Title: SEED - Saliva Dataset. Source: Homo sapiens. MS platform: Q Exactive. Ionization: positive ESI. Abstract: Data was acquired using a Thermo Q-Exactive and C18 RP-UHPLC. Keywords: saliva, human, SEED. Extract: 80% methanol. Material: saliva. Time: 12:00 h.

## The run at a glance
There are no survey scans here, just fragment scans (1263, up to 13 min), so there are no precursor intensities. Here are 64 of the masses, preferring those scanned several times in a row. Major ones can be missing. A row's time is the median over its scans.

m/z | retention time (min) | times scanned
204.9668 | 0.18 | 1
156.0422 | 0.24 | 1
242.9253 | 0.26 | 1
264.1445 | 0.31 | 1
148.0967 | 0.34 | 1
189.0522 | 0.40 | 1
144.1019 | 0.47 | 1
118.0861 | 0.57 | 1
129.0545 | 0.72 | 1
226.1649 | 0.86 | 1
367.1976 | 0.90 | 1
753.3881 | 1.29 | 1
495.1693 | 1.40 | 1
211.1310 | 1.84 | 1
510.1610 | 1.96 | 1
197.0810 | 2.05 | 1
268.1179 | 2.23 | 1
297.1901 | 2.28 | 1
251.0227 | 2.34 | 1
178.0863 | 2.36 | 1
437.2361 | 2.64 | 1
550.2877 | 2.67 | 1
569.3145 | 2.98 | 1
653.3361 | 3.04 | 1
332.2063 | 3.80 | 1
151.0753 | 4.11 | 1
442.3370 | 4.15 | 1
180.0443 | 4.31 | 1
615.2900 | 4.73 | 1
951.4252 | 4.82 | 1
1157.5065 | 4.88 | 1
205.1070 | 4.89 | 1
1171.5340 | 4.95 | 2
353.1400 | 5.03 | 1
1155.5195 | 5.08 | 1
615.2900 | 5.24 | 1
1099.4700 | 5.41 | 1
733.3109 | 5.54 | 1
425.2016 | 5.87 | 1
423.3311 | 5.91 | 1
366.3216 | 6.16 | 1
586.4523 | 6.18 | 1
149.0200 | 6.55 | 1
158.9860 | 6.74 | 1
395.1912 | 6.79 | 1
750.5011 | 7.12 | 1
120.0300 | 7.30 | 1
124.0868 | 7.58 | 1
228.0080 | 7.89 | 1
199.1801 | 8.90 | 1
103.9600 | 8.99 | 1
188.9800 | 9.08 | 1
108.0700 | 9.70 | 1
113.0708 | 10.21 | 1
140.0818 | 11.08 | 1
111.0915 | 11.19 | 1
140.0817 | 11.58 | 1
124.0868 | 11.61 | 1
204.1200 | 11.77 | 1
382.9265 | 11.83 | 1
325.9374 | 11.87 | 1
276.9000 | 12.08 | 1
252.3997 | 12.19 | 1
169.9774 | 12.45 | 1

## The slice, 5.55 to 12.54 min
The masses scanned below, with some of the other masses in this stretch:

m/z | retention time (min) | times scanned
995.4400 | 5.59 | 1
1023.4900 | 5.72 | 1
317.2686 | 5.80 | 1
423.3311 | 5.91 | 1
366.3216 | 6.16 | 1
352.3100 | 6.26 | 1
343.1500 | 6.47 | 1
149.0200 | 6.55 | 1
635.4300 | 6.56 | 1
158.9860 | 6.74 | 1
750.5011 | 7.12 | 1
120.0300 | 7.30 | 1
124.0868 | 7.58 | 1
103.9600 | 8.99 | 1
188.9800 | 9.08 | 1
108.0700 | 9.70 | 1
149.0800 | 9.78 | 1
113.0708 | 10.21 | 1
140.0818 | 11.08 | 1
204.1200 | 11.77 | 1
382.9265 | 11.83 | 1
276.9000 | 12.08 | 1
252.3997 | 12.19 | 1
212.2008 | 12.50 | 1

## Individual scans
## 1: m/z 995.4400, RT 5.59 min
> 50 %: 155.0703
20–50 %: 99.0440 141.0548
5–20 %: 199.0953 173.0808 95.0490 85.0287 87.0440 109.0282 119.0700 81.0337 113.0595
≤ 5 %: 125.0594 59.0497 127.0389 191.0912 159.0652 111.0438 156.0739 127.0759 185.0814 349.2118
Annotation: Fragments with one fitting formula: 155.0703 C8H11O3+, 141.0548 C7H9O3+, 119.0700 C5H11O3+, 99.0440 C5H7O2+, 87.0440 C4H7O2+, 85.0287 C4H5O2+, 81.0337 C5H5O+. Formula: undetermined. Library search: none.

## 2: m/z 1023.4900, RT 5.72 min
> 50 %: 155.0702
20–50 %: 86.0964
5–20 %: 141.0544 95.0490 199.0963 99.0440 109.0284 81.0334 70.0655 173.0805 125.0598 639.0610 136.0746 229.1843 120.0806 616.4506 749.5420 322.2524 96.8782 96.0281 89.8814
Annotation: Fragments with one fitting formula: 125.0598 C7H9O2+, 120.0806 C8H10N+, 109.0284 C6H5O2+, 99.0440 C5H7O2+, 86.0964 C5H12N+, 70.0655 C4H8N+. Commonly read as 86.0964 (leucine or isoleucine immonium), though other structures fit. Formula: undetermined. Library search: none.

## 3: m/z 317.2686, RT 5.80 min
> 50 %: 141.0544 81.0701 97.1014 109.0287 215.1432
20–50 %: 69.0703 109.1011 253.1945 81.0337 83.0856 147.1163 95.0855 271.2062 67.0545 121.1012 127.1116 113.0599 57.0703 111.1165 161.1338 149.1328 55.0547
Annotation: C18H37O4+; most likely C18H36O4 as [M+H]+. No structure assigned.
Annotated peaks:
  149.1328 C11H17+
  147.1163 C11H15+
  127.1116 C8H15O+
  121.1012 C9H13+
  113.0599 C6H9O2+
  111.1165 C8H15+
  109.1011 C8H13+
  97.1014 C7H13+
  95.0855 C7H11+
  83.0856 C6H11+
  81.0701 C6H9+
  81.0337 C5H5O+
  69.0703 C5H9+
  67.0545 C5H7+
  57.0703 C4H9+
  55.0547 C4H7+
Chance of each structure for C18H36O4 [M+H]+:
  9,10-Dihydroxystearic acid, CCCCCCCCC(O)C(O)CCCCCCCC(=O)O, p=17%
  1-O-(2R-hydroxy-4Z-pentadecenyl)-glycerol, CCCCCCCCCCC=CCC(O)COCC(O)CO, p=5%
  something else, p=78%

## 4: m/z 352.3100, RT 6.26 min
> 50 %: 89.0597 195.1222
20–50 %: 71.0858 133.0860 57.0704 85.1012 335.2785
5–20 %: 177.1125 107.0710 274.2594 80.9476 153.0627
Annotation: Fragments with one fitting formula: 133.0860 C6H13O3+, 107.0710 C4H11O3+, 89.0597 C4H9O2+, 85.1012 C6H13+, 71.0858 C5H11+, 57.0704 C4H9+. Commonly read as 133.0860 (polyethylene glycol unit), 89.0597 (polyethylene glycol unit), though other structures fit. Formula: undetermined. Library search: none.

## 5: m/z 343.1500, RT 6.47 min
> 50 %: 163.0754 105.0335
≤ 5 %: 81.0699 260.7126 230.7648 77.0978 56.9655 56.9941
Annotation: Ranked ion formulas (unconfirmed): C15H23N2O7+, score 0.36. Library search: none.

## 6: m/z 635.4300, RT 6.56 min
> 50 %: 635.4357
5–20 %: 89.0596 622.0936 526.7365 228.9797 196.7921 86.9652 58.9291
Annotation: Tentative composition C31H64NaO11+. This ion alone may not settle the call.

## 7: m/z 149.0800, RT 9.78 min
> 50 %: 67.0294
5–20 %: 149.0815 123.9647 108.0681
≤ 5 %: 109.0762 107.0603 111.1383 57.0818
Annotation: C7H9N4+; most likely C7H8N4 as [M+H]+. No structure assigned.
Annotated peaks:
  149.0815 precursor
  67.0294 C3H3N2+ (loss of C4H6N2)

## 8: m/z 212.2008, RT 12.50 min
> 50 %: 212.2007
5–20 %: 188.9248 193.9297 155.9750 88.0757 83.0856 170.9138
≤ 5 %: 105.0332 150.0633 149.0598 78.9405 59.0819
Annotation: C13H26NO+; most likely C13H25NO as [M+H]+. No structure assigned.

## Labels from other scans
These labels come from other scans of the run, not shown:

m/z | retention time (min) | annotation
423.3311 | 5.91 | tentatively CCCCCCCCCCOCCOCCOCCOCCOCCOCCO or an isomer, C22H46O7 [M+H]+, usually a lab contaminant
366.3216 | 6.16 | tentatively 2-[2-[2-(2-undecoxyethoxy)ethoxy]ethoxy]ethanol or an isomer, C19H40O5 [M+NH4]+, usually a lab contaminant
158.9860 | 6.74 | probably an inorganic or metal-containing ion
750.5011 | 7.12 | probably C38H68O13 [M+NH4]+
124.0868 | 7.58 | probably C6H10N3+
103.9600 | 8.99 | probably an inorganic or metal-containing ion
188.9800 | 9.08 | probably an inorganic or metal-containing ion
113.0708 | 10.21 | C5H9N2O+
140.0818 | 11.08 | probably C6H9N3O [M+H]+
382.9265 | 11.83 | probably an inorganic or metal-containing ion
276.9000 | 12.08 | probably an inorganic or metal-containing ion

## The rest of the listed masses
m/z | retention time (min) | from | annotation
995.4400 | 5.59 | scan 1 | not assigned
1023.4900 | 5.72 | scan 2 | not assigned
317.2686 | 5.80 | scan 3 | probably C18H36O4 [M+H]+
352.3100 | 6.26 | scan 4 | not assigned
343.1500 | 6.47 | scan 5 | not assigned
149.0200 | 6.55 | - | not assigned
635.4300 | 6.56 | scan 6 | tentatively C31H64NaO11+
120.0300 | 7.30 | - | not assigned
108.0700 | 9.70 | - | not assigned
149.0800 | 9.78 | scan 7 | probably C7H8N4 [M+H]+
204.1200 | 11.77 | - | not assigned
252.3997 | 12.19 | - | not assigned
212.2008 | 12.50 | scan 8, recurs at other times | probably C13H25NO [M+H]+ (perhaps background, or a peak's tail)